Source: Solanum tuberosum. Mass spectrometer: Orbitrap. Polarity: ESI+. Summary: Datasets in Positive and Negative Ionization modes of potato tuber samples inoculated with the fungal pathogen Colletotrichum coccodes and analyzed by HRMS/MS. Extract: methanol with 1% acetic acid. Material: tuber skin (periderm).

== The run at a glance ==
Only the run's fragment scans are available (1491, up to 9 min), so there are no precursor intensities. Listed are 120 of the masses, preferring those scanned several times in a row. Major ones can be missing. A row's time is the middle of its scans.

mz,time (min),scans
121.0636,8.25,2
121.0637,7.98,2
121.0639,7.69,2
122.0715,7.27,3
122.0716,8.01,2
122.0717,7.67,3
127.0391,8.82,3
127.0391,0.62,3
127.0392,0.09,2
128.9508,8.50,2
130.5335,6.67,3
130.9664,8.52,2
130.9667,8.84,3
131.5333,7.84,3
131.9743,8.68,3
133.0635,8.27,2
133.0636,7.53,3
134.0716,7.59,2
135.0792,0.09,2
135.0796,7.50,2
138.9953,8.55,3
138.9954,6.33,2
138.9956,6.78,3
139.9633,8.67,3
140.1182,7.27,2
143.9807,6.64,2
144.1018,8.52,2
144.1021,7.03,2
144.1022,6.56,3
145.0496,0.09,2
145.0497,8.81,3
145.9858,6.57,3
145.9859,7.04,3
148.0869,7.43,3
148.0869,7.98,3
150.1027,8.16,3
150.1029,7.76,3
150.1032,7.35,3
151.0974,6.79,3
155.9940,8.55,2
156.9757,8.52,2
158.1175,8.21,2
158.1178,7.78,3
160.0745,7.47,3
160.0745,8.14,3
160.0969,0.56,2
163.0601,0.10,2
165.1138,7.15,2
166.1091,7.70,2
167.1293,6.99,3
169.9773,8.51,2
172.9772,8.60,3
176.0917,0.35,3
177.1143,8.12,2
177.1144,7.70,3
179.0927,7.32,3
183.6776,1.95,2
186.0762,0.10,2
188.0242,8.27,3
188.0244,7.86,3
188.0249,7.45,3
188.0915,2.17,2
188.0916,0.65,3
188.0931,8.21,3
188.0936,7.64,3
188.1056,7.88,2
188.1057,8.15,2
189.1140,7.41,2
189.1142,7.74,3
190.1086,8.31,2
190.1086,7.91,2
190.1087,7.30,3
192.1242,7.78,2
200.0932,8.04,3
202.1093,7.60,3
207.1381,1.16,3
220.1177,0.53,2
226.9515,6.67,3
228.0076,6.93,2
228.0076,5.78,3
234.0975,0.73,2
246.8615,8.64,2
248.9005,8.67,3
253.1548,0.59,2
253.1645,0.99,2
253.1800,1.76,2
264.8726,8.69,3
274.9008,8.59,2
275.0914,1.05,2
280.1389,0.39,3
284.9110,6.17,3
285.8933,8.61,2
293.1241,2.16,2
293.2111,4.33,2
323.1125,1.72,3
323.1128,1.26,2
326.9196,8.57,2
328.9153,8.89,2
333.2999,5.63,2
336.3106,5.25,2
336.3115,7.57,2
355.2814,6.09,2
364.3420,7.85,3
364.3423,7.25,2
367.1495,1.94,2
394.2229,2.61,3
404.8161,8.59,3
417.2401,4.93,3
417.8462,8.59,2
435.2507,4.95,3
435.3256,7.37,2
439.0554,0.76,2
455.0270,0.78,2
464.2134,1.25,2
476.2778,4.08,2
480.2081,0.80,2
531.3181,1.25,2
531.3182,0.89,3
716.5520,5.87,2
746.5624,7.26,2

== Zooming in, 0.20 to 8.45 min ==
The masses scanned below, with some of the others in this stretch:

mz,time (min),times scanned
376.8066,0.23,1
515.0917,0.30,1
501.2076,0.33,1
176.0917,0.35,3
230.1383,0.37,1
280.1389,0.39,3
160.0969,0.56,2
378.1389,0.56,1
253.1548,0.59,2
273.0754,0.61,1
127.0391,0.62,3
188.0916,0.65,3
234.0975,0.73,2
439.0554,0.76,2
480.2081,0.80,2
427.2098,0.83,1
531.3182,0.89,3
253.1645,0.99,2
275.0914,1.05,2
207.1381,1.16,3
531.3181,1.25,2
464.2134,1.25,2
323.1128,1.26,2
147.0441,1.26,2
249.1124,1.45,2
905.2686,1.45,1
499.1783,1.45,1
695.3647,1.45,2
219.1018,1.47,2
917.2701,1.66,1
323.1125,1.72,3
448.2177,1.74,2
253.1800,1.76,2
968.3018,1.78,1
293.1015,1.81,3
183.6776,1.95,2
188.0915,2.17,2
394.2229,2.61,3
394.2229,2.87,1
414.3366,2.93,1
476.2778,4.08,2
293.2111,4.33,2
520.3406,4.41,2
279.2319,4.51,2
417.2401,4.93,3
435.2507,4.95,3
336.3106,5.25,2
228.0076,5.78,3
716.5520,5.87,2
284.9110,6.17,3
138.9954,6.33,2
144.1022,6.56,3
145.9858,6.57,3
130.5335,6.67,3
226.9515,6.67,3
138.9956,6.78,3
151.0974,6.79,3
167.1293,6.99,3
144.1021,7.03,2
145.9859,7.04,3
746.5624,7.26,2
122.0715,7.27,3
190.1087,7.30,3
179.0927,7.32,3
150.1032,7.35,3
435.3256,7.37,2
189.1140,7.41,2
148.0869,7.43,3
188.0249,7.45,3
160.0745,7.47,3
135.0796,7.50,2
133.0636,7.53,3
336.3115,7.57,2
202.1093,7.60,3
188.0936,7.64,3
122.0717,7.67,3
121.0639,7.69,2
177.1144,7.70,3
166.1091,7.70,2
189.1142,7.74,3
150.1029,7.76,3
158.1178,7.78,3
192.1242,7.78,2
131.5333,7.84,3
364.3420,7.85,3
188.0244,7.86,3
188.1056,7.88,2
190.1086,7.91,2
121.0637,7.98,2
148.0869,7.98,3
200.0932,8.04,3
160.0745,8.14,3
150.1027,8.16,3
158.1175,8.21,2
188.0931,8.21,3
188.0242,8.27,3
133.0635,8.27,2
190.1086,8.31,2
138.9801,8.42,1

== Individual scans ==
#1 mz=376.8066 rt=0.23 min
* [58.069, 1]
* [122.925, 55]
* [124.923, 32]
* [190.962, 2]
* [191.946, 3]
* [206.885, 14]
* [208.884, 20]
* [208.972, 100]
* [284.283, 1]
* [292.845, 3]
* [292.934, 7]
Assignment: Reads as inorganic or metal-containing ion. Confidence 0.80.

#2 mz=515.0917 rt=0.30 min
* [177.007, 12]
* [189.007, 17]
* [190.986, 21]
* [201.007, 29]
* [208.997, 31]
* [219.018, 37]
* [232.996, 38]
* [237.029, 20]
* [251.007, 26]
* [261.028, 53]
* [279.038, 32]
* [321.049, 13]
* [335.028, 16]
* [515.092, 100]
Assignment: Tentative formulas, best first: C17H24ClN2O14+, score 0.19. Precursor loses C6H12O6 to 335.028, C12H20O10 to 190.986.

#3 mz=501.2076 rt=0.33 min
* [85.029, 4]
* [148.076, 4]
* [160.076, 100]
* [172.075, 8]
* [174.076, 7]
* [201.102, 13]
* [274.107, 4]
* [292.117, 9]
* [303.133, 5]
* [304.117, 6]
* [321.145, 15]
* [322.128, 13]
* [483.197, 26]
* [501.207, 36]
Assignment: Tentative formulas, best first: C22H33N2O11+, score 0.85. If right, neutral C22H32N2O11, [M+H]+. Under C22H33N2O11+: fragments: 483.197 C22H31N2O10+, 322.128 C16H20NO6+, 321.145 C16H21N2O5+, 304.117 C16H18NO5+, 292.117 C15H18NO5+, 274.107 C15H16NO4+, 201.102 C12H13N2O+, 174.076 C7H12NO4+, 160.076 C10H10NO+, 148.076 C9H10NO+, 85.029 C4H5O2+. Precursor loses H2O to 483.197, C6H12O6 to 321.145.

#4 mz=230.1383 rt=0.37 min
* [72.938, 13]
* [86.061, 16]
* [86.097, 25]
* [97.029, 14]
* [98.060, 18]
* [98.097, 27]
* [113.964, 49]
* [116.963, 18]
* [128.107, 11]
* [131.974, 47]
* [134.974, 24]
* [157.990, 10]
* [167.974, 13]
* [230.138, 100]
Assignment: Ion formula probably C11H20NO4+.

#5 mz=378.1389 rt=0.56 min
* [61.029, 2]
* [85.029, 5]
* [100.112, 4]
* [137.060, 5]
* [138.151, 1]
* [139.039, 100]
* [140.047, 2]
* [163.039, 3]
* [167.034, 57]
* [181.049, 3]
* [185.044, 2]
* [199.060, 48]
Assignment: C15H24NO10+; most likely C15H20O10 as [M+NH4]+. No structure assigned. Confidence 0.73.
Annotated peaks: 199.060 = C9H11O5+; 167.034 = C8H7O4+; 139.039 = C7H7O3+; 137.060 = C8H9O2+; 85.029 = C4H5O2+

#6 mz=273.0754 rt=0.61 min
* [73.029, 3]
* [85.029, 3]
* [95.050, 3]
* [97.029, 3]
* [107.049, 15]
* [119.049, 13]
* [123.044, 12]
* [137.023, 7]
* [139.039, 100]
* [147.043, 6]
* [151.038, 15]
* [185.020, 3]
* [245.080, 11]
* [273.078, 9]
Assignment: C15H13O5+; most likely C15H12O5 as [M+H]+. No structure assigned. Confidence 0.89.
Annotated peaks: 273.078 = C15H13O5+ (precursor); 245.080 = C14H13O4+ (loss of CO); 151.038 = C8H7O3+; 147.043 = C9H7O2+; 139.039 = C7H7O3+; 137.023 = C7H5O3+; 123.044 = C7H7O2+; 119.049 = C8H7O+; 107.049 = C7H7O+

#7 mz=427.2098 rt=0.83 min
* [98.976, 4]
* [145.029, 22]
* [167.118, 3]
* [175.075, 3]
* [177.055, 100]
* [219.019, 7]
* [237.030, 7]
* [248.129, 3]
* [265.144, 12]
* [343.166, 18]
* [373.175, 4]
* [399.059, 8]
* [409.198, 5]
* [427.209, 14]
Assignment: C20H31N2O8+; most likely C20H30N2O8 as [M+H]+. No structure assigned. Confidence 0.90.
Candidates for C20H30N2O8 [M+H]+, with the chance of each: COc1cc(C=CC(=O)NCCCCNCC(=O)C(O)C(O)C(O)CO)ccc1O (in silico): 0.21; none of these: 0.79
Annotated peaks: 427.209 = C20H31N2O8+ (precursor); 409.198 = C20H29N2O7+ (loss of H2O); 343.166 = C19H23N2O4+; 265.144 = C15H21O4+; 177.055 = C10H9O3+; 145.029 = C9H5O2+

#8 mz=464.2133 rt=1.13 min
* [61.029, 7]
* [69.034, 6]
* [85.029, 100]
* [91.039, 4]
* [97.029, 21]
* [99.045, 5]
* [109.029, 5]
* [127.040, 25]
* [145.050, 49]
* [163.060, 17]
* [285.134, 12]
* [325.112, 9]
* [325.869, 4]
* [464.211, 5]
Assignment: C20H34NO11+; most likely C20H30O11 as [M+NH4]+. No structure assigned. Confidence 0.99. Likely class: Organooxygen compounds.
Candidates for C20H30O11 [M+NH4]+, with the chance of each: OCC1OC(OCC2OC(OCCc3ccccc3)C(O)C(O)C2O)C(O)C(O)C1O: 0.13; Phenethyl sophoroside, OCC1OC(OC2C(OCCc3ccccc3)OC(CO)C(O)C2O)C(O)C(O)C1O: 0.07; none of these: 0.80
Annotated peaks: 464.211 = C20H34NO11+ (precursor); 325.112 = C12H21O10+; 285.134 = C14H21O6+; 163.060 = C6H11O5+; 145.050 = C6H9O4+; 127.040 = C6H7O3+; 109.029 = C6H5O2+; 99.045 = C5H7O2+; 97.029 = C5H5O2+; 85.029 = C4H5O2+; 69.034 = C4H5O+; 61.029 = C2H5O2+

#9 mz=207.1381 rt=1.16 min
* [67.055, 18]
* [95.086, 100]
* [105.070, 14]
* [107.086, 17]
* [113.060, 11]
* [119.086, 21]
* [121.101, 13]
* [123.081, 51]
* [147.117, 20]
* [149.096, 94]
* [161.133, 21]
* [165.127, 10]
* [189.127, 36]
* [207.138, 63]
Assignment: Composition C13H19O2+; not identified further. Confidence 1.00.
Annotated peaks: 207.138 = C13H19O2+ (precursor); 189.127 = C13H17O+ (loss of H2O); 165.127 = C11H17O+ (loss of C2H2O); 161.133 = C12H17+ (loss of CH2O2); 149.096 = C10H13O+ (loss of C3H6O); 147.117 = C11H15+ (loss of C2H4O2); 123.081 = C8H11O+ (loss of C5H8O); 121.101 = C9H13+ (loss of C4H6O2); 119.086 = C9H11+ (loss of C4H8O2); 113.060 = C6H9O2+ (loss of C7H10); 107.086 = C8H11+; 105.070 = C8H9+; 95.086 = C7H11+; 67.055 = C5H7+

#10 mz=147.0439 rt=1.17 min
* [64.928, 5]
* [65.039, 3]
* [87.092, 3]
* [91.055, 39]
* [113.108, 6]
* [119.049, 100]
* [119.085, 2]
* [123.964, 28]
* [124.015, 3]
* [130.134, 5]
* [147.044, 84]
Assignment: Composition C9H7O2+; not identified further. May be an in-source fragment. Confidence 1.00.
Annotated peaks: 147.044 = C9H7O2+ (precursor); 119.049 = C8H7O+ (loss of CO); 91.055 = C7H7+ (loss of C2O2)

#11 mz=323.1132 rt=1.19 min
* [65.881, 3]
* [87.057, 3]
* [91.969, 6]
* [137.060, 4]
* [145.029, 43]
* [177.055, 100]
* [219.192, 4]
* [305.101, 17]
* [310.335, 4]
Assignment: Composition C16H19O7+; not identified further. Confidence 0.99.
Annotated peaks: 177.055 = C10H9O3+; 145.029 = C9H5O2+; 137.060 = C8H9O2+

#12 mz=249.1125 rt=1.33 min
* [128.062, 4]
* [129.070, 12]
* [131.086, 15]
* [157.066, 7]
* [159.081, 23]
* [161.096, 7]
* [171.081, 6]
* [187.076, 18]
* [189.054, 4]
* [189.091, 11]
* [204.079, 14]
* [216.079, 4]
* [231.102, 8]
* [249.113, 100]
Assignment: Composition C14H17O4+; not identified further. Confidence 1.00.
Annotated peaks: 249.113 = C14H17O4+ (precursor); 231.102 = C14H15O3+ (loss of H2O); 216.079 = C13H12O3+•; 204.079 = C12H12O3+•; 189.091 = C12H13O2+ (loss of C2H4O2); 187.076 = C12H11O2+ (loss of C2H6O2); 171.081 = C12H11O+ (loss of C2H6O3); 161.096 = C11H13O+ (loss of C3H4O3); 159.081 = C11H11O+ (loss of C3H6O3); 157.066 = C11H9O+ (loss of C3H8O3); 131.086 = C10H11+; 129.070 = C10H9+; 128.062 = C10H8+•

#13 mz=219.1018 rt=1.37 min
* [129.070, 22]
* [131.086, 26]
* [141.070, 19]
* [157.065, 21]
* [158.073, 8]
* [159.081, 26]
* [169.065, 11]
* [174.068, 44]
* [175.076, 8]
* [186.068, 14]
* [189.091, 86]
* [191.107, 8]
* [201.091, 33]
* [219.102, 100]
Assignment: Composition C13H15O3+; not identified further. Confidence 1.00.
Annotated peaks: 219.102 = C13H15O3+ (precursor); 201.091 = C13H13O2+ (loss of H2O); 191.107 = C12H15O2+ (loss of CO); 189.091 = C12H13O2+ (loss of CH2O); 186.068 = C12H10O2+•; 175.076 = C11H11O2+ (loss of C2H4O); 174.068 = C11H10O2+•; 169.065 = C12H9O+; 159.081 = C11H11O+ (loss of C2H4O2); 157.065 = C11H9O+ (loss of C2H6O2); 141.070 = C11H9+ (loss of C2H6O3); 131.086 = C10H11+ (loss of C3H4O3); 129.070 = C10H9+ (loss of C3H6O3)

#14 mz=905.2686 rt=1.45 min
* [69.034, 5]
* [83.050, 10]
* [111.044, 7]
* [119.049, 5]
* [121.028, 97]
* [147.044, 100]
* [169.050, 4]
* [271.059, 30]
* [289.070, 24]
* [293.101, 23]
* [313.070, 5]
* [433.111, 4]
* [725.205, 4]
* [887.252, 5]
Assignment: C42H49O22+; most likely C42H48O22 as [M+H]+. No structure assigned. Confidence 0.89.
Candidates for C42H48O22 [M+H]+, with the chance of each: CC1OC(OCC2OC(OC3=C(c4ccc(O)c(O)c4)OC4=CC(O)C=C(OC5OC(CO)C(O)C(O)C5O)C4=C3)C(O)C(O)C2O)C(O)C(O)C1OC(=O)C=Cc1ccc(O)cc1 (in silico): 0.13; none of these: 0.87
Annotated peaks: 313.070 = C17H13O6+; 293.101 = C15H17O6+; 271.059 = C15H11O5+; 147.044 = C9H7O2+; 121.028 = C7H5O2+; 119.049 = C8H7O+; 111.044 = C6H7O2+; 83.050 = C5H7O+; 69.034 = C4H5O+

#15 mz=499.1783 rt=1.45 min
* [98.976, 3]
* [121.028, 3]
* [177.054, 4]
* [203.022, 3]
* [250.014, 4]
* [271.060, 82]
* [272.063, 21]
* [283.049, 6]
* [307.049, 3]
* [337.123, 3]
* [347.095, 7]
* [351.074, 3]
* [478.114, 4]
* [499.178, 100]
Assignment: Tentative formulas, best first: C21H32N4O6PS+, score 0.08.

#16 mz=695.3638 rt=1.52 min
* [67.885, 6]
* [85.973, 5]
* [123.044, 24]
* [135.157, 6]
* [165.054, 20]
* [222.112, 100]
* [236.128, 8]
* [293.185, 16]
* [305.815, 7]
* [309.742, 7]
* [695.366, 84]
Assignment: Composition C37H51N4O9+; not identified further. Confidence 0.99. Likely class: Phenols.
Annotated peaks: 695.366 = C37H51N4O9+ (precursor); 222.112 = C10H14N4O2+•; 165.054 = C9H9O3+; 123.044 = C7H7O2+

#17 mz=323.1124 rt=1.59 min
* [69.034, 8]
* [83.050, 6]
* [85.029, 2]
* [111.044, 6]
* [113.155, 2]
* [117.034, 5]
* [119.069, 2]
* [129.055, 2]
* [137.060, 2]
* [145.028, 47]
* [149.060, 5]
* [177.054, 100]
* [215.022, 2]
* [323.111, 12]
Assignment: Composition C16H19O7+; not identified further. Confidence 1.00.
Annotated peaks: 323.111 = C16H19O7+ (precursor); 177.054 = C10H9O3+; 149.060 = C9H9O2+; 145.028 = C9H5O2+; 117.034 = C8H5O+; 111.044 = C6H7O2+; 83.050 = C5H7O+; 69.034 = C4H5O+

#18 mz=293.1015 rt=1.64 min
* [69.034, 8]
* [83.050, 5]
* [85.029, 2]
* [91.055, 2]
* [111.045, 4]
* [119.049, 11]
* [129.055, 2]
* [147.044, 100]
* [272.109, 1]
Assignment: Composition C15H17O6+; not identified further. Confidence 0.99.
Annotated peaks: 147.044 = C9H7O2+; 119.049 = C8H7O+; 111.045 = C6H7O2+; 83.050 = C5H7O+; 69.034 = C4H5O+

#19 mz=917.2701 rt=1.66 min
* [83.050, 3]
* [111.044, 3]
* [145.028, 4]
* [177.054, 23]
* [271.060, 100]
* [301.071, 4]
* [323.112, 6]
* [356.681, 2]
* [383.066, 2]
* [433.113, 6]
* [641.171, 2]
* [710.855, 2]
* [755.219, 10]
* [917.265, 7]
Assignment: Tentatively Pelargonidin 3-(4'''-feruloylrutinoside)-5-glucoside, COc1cc(C=CC(=O)OC2C(C)OC(OCC3OC(Oc4cc5c(OC6OC(CO)C(O)C(O)C6O)cc(O)cc5[o+]c4-c4ccc(O)cc4)C(O)C(O)C3O)C(O)C2O)ccc1O or a related isomer (C43H49O22, [M]+). Confidence 0.50.
Candidates for C43H49O22 [M]+, with the chance of each: Pelargonidin 3-(4'''-feruloylrutinoside)-5-glucoside, COc1cc(C=CC(=O)OC2C(C)OC(OCC3OC(Oc4cc5c(OC6OC(CO)C(O)C(O)C6O)cc(O)cc5[o+]c4-c4ccc(O)cc4)C(O)C(O)C3O)C(O)C2O)ccc1O: 0.14; none of these: 0.86
Annotated peaks: 917.265 = C43H49O22+ (precursor); 755.219 = C37H39O17+; 433.113 = C21H21O10+; 323.112 = C16H19O7+; 301.071 = C16H13O6+; 271.060 = C15H11O5+; 177.054 = C10H9O3+; 145.028 = C9H5O2+

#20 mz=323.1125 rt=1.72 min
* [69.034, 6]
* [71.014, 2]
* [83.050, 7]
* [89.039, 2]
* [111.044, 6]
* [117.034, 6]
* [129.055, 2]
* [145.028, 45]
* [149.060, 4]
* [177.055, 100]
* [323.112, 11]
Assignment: Composition C16H19O7+; not identified further. Confidence 1.00.
Annotated peaks: 323.112 = C16H19O7+ (precursor); 177.055 = C10H9O3+; 145.028 = C9H5O2+; 117.034 = C8H5O+; 111.044 = C6H7O2+; 83.050 = C5H7O+; 69.034 = C4H5O+

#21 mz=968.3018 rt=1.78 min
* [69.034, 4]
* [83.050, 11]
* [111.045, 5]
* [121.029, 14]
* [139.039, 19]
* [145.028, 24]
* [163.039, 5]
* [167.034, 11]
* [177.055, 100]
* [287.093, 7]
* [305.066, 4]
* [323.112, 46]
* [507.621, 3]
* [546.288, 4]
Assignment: Low-mass fragments fit 111.045 C6H7O2+, 83.050 C5H7O+.

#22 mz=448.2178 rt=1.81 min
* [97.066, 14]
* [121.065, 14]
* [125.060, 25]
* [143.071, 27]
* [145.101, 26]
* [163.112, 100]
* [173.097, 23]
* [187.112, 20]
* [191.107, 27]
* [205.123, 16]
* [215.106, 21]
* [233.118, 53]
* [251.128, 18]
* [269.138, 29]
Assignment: C20H34NO10+; most likely C20H30O10 as [M+NH4]+. No structure assigned. Confidence 0.99.
Candidates for C20H30O10 [M+NH4]+, with the chance of each: CC(C=CC(=O)O)=CC=CCC(OC1OC(CO)C(O)C(O)C1O)C(C)CC(=O)O: 0.41; none of these: 0.59
Annotated peaks: 269.138 = C14H21O5+; 251.128 = C14H19O4+; 233.118 = C14H17O3+; 215.106 = C14H15O2+; 205.123 = C13H17O2+; 191.107 = C12H15O2+; 187.112 = C13H15O+; 173.097 = C12H13O+; 163.112 = C11H15O+; 145.101 = C11H13+; 143.071 = C7H11O3+; 125.060 = C7H9O2+; 121.065 = C8H9O+; 97.066 = C6H9O+

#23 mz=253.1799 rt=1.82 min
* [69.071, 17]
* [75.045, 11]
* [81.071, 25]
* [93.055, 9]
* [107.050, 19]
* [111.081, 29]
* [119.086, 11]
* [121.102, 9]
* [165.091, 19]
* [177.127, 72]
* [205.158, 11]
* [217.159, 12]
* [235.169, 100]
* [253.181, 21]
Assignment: C15H25O3+; most likely C15H24O3 as [M+H]+. No structure assigned. Confidence 0.97.
Annotated peaks: 253.181 = C15H25O3+ (precursor); 235.169 = C15H23O2+ (loss of H2O); 217.159 = C15H21O+ (loss of 2 H2O); 205.158 = C14H21O+ (loss of CH4O2); 177.127 = C12H17O+ (loss of C3H8O2); 165.091 = C10H13O2+ (loss of C5H12O); 121.102 = C9H13+; 119.086 = C9H11+; 111.081 = C7H11O+; 107.050 = C7H7O+; 93.055 = C3H9O3+; 81.071 = C6H9+; 75.045 = C3H7O2+; 69.071 = C5H9+

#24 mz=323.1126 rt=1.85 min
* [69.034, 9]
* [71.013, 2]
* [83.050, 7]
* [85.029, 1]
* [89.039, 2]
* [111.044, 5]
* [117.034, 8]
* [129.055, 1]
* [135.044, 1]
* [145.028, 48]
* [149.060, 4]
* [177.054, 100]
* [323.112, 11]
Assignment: Composition C16H19O7+; not identified further. Confidence 1.00. Likely class: Cinnamic acids and derivatives.
Annotated peaks: 323.112 = C16H19O7+ (precursor); 177.054 = C10H9O3+; 145.028 = C9H5O2+; 117.034 = C8H5O+; 111.044 = C6H7O2+; 83.050 = C5H7O+; 69.034 = C4H5O+

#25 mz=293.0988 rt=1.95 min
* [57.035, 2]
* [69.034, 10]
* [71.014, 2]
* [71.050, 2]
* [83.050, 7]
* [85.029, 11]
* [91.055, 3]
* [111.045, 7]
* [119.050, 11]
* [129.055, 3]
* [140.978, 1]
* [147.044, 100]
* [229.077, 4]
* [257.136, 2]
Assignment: Tentative formulas, best first: C11H21N2O3S2+, score 0.12. Low-mass fragments fit 111.045 C6H7O2+.

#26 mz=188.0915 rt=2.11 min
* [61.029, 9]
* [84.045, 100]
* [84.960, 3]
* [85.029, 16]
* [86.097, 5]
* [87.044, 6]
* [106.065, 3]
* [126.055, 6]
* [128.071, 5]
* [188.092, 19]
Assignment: Composition C8H14NO4+; not identified further. Confidence 1.00.
Annotated peaks: 188.092 = C8H14NO4+ (precursor); 128.071 = C6H10NO2+ (loss of C2H4O2); 126.055 = C6H8NO2+ (loss of C2H6O2); 87.044 = C4H7O2+; 86.097 = C5H12N+; 85.029 = C4H5O2+; 84.045 = C4H6NO+; 61.029 = C2H5O2+

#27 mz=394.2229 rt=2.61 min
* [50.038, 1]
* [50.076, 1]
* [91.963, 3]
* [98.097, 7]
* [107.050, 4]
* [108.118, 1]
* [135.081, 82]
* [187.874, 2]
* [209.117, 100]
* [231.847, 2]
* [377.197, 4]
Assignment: Composition C21H32NO6+; not identified further. Confidence 1.00. Likely class: Benzene and substituted derivatives.
Annotated peaks: 377.197 = C21H29O6+ (loss of NH3); 209.117 = C12H17O3+; 135.081 = C9H11O+

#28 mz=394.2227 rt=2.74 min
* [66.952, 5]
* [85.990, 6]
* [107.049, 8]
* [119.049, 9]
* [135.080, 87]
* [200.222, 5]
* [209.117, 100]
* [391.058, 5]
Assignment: C21H28O6, seen as [M+NH4]+; assigned to Bisphenol A bis(2,3-dihydroxypropyl) ether, CC(C)(c1ccc(OCC(O)CO)cc1)c1ccc(OCC(O)CO)cc1. Confidence 0.92.
Candidates for C21H28O6 [M+NH4]+, with the chance of each: Bisphenol A bis(2,3-dihydroxypropyl) ether, CC(C)(c1ccc(OCC(O)CO)cc1)c1ccc(OCC(O)CO)cc1: 0.92; none of these: 0.08
Annotated peaks: 209.117 = C12H17O3+ (*C(C)(C)c1ccc(OCC(O)CO)cc1); 135.080 = C9H11O+; 119.049 = C8H7O+; 107.049 = C7H7O+

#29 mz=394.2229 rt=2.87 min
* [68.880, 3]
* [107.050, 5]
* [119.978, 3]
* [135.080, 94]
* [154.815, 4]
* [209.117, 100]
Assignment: C21H28O6, seen as [M+NH4]+; assigned to Bisphenol A bis(2,3-dihydroxypropyl) ether, CC(C)(c1ccc(OCC(O)CO)cc1)c1ccc(OCC(O)CO)cc1. Confidence 0.93. Likely class: Benzene and substituted derivatives.
Candidates for C21H28O6 [M+NH4]+, with the chance of each: Bisphenol A bis(2,3-dihydroxypropyl) ether, CC(C)(c1ccc(OCC(O)CO)cc1)c1ccc(OCC(O)CO)cc1: 0.93; none of these: 0.07
Annotated peaks: 209.117 = C12H17O3+ (*C(C)(C)c1ccc(OCC(O)CO)cc1); 135.080 = C9H11O+; 107.050 = C7H7O+

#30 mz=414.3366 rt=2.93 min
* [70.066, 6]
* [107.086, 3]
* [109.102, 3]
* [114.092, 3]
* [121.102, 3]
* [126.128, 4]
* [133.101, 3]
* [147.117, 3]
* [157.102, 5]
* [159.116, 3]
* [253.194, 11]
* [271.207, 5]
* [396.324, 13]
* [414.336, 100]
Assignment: [M+H]+ of C27H43NO2; best candidate, uncertain: Solasodine, CC1CCC2(NC1)OC1CC3C4CC=C5CC(O)CCC5(C)C4CCC3(C)C1C2C. Confidence 0.58.
Candidates for C27H43NO2 [M+H]+, with the chance of each: Solasodine, CC1CCC2(NC1)OC1CC3C4CC=C5CC(O)CCC5(C)C4CCC3(C)C1C2C: 0.58; CC1=C(CCC(C)CN)OC2CC3C4CC=C5CC(O)CCC5(C)C4CCC3(C)C12: 0.05; CC1CCC2(NC1)OC1CC3C4CCC5CCC=C(O)C5(C)C4CCC3(C)C1C2C: 0.04; none of these: 0.33
Annotated peaks: 414.336 = C27H44NO2+ (precursor); 271.207 = C19H27O+; 159.116 = C12H15+; 157.102 = C12H13+; 147.117 = C11H15+; 133.101 = C10H13+; 126.128 = C8H16N+; 121.102 = C9H13+; 114.092 = C6H12NO+; 109.102 = C8H13+; 107.086 = C8H11+; 70.066 = C4H8N+

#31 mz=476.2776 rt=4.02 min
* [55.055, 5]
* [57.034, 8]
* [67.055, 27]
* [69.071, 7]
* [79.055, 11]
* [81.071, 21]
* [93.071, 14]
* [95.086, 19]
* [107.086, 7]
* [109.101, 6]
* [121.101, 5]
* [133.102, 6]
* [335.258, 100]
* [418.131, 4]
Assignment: Lipid: LPE 18:3 (C23H42NO7P, [M+H]+). Double-bond position and branching are not determined.
Annotated peaks: 335.258 = C21H35O3+; 133.102 = C10H13+; 121.101 = C9H13+; 109.101 = C8H13+; 107.086 = C8H11+; 95.086 = C7H11+; 93.071 = C7H9+; 81.071 = C6H9+; 79.055 = C6H7+; 69.071 = C5H9+; 67.055 = C5H7+; 57.034 = C3H5O+; 55.055 = C4H7+

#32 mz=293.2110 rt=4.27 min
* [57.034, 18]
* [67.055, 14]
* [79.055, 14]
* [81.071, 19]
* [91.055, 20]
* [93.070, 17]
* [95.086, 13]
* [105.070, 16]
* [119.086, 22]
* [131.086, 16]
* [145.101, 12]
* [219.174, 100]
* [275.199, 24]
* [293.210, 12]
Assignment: Level 3: related to the [M+H-H2O]+ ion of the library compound, CC(=CCCC1(C)C2CCC(C2)C1(C)O)C(=O)O, with +C3H6O (+58.0419 Da). That gives C18H29O3+. The scaffold is a hypothesis.
Annotated peaks: 293.210 = C18H29O3+ (precursor); 219.174 = C15H23O+ (loss of C3H6O2); 145.101 = C11H13+; 131.086 = C10H11+; 119.086 = C9H11+; 105.070 = C8H9+; 95.086 = C7H11+; 93.070 = C7H9+; 91.055 = C7H7+; 81.071 = C6H9+; 79.055 = C6H7+

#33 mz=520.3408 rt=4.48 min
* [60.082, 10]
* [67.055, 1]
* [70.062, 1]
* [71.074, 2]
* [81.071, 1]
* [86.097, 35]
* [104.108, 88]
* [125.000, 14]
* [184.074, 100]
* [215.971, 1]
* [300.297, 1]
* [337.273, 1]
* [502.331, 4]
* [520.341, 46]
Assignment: LPC 18:2, C26H50NO7P, [M+H]+; lysophosphatidylcholine by its class-specific fragments.
Annotated peaks: 520.341 = C26H51NO7P+ (precursor); 184.074 = C5H15NO4P+; 125.000 = C2H6O4P+; 104.108 = C5H14NO+; 86.097 = C5H12N+; 60.082 = C3H10N+

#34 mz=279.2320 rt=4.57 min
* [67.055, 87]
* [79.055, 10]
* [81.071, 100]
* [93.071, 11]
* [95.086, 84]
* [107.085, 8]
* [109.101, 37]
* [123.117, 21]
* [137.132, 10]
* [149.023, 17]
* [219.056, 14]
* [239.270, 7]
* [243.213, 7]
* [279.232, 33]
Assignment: Composition C18H31O2+; not identified further. Confidence 1.00.
Annotated peaks: 279.232 = C18H31O2+ (precursor); 137.132 = C10H17+; 123.117 = C9H15+; 109.101 = C8H13+; 107.085 = C8H11+; 95.086 = C7H11+; 93.071 = C7H9+; 81.071 = C6H9+; 79.055 = C6H7+; 67.055 = C5H7+

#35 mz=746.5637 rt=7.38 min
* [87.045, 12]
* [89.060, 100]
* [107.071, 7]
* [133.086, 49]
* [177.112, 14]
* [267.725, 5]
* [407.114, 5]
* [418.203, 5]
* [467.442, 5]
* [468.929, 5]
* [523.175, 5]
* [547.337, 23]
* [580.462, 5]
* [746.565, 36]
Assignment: Ion formula probably C37H80NO13+. Confidence 0.66.
Candidates for C37H76O13 [M+NH4]+, with the chance of each: CCCCCCCCCCCCCOCCOCCOCCOCCOCCOCCOCCOCCOCCOCCOCCOCCO: 0.16; CCCCCCCCCCCC(C)OCCOCCOCCOCCOCCOCCOCCOCCOCCOCCOCCOCCO (in silico): 0.06; none of these: 0.78
Annotated peaks: 746.565 = C37H80NO13+ (precursor); 177.112 = C8H17O4+; 133.086 = C6H13O3+; 107.071 = C4H11O3+; 89.060 = C4H9O2+; 87.045 = C4H7O2+

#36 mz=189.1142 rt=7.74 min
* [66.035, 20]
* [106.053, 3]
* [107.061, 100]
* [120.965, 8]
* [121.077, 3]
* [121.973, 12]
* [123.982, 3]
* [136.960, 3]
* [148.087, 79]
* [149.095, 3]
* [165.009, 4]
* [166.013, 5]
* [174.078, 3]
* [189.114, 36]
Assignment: Composition C10H13N4+; not identified further. This scan alone may not settle the call. Confidence 0.97.
Annotated peaks: 189.114 = C10H13N4+ (precursor); 148.087 = C8H10N3+ (loss of C2H3N); 107.061 = C6H7N2+ (loss of C4H6N2); 66.035 = C4H4N+

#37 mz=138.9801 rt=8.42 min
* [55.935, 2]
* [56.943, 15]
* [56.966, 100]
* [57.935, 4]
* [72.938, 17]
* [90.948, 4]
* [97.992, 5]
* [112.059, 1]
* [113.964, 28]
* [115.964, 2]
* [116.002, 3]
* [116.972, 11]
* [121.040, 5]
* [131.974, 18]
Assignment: Reads as inorganic or metal-containing ion. Confidence 0.80.

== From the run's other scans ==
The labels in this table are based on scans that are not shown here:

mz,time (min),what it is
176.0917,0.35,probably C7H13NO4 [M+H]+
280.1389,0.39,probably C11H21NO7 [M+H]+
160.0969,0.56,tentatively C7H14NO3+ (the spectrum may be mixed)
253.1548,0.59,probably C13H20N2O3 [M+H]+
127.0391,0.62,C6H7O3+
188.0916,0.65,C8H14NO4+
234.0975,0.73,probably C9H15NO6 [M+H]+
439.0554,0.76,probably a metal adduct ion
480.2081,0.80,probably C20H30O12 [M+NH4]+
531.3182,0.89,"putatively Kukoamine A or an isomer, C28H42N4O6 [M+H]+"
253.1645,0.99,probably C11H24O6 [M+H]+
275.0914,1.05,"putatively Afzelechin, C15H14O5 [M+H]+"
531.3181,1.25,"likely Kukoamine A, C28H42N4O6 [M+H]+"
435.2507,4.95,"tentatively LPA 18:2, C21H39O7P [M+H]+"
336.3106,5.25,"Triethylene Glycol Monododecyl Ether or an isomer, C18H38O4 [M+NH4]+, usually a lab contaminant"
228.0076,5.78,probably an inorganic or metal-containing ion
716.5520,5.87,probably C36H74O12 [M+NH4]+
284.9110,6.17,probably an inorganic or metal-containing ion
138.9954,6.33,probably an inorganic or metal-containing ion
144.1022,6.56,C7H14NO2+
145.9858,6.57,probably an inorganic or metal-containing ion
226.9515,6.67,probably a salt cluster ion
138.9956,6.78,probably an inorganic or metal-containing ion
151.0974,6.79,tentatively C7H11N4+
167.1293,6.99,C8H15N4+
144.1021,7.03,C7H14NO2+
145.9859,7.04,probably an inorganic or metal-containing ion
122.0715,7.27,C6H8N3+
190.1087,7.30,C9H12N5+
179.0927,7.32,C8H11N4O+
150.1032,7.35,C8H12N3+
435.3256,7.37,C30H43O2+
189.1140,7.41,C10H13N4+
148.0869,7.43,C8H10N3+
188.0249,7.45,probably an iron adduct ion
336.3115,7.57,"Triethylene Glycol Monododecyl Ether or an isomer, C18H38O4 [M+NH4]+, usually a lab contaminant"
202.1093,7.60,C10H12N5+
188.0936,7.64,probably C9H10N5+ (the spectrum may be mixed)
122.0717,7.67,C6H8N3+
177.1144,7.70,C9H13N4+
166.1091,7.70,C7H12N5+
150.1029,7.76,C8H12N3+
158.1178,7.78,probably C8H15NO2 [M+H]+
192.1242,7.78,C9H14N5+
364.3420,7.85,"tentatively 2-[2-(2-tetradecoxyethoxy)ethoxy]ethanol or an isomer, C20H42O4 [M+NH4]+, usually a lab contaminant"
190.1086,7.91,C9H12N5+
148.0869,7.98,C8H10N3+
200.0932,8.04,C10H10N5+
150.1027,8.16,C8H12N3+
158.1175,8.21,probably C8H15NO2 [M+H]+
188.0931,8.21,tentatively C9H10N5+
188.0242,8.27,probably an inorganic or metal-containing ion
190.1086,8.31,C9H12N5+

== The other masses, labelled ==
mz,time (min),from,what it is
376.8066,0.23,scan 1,probably an inorganic or metal-containing ion
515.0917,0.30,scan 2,no label
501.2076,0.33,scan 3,no label
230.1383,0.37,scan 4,tentatively C11H20NO4+
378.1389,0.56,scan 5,probably C15H20O10 [M+NH4]+
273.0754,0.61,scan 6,probably C15H12O5 [M+H]+
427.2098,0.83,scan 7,probably C20H30N2O8 [M+H]+
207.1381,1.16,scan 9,C13H19O2+
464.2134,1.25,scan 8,probably C20H30O11 [M+NH4]+
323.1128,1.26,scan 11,C16H19O7+
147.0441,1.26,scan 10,C9H7O2+
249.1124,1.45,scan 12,C14H17O4+
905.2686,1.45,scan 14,probably C42H48O22 [M+H]+
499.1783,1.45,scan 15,no label
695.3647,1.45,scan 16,C37H51N4O9+
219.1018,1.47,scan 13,C13H15O3+
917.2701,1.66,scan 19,"tentatively Pelargonidin 3-(4'''-feruloylrutinoside)-5-glucoside or an isomer, C43H49O22 [M]+"
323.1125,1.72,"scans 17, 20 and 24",C16H19O7+
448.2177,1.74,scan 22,probably C20H30O10 [M+NH4]+
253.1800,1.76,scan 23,probably C15H24O3 [M+H]+
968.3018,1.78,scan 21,no label
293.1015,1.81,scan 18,C15H17O6+
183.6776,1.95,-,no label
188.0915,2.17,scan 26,C8H14NO4+
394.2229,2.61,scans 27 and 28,"Bisphenol A bis(2,3-dihydroxypropyl) ether, C21H28O6 [M+NH4]+, usually a lab contaminant"
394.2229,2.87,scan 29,"Bisphenol A bis(2,3-dihydroxypropyl) ether, C21H28O6 [M+NH4]+, usually a lab contaminant"
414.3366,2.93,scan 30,"tentatively Solasodine, C27H43NO2 [M+H]+"
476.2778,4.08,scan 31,"LPE 18:3, C23H42NO7P [M+H]+"
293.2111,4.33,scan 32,C18H29O3+
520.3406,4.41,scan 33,"LPC 18:2, C26H50NO7P [M+H]+"
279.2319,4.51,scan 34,C18H31O2+
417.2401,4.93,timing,probably [M+H-H2O]+ of the molecule that gives 435.2507 (tentatively LPA 18:2)
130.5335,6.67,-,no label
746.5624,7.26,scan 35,tentatively C37H80NO13+
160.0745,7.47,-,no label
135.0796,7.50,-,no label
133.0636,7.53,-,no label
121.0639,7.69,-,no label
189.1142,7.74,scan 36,probably C10H13N4+
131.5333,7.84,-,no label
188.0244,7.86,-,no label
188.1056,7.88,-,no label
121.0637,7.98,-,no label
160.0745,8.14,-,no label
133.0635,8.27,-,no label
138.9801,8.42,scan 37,probably an inorganic or metal-containing ion

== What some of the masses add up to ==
- At 4.95 min, 2 masses probably come from one molecule, tentatively LPA 18:2 (C21H39O7P): 435.2507 [M+H]+ and 417.2401 [M+H-H2O]+.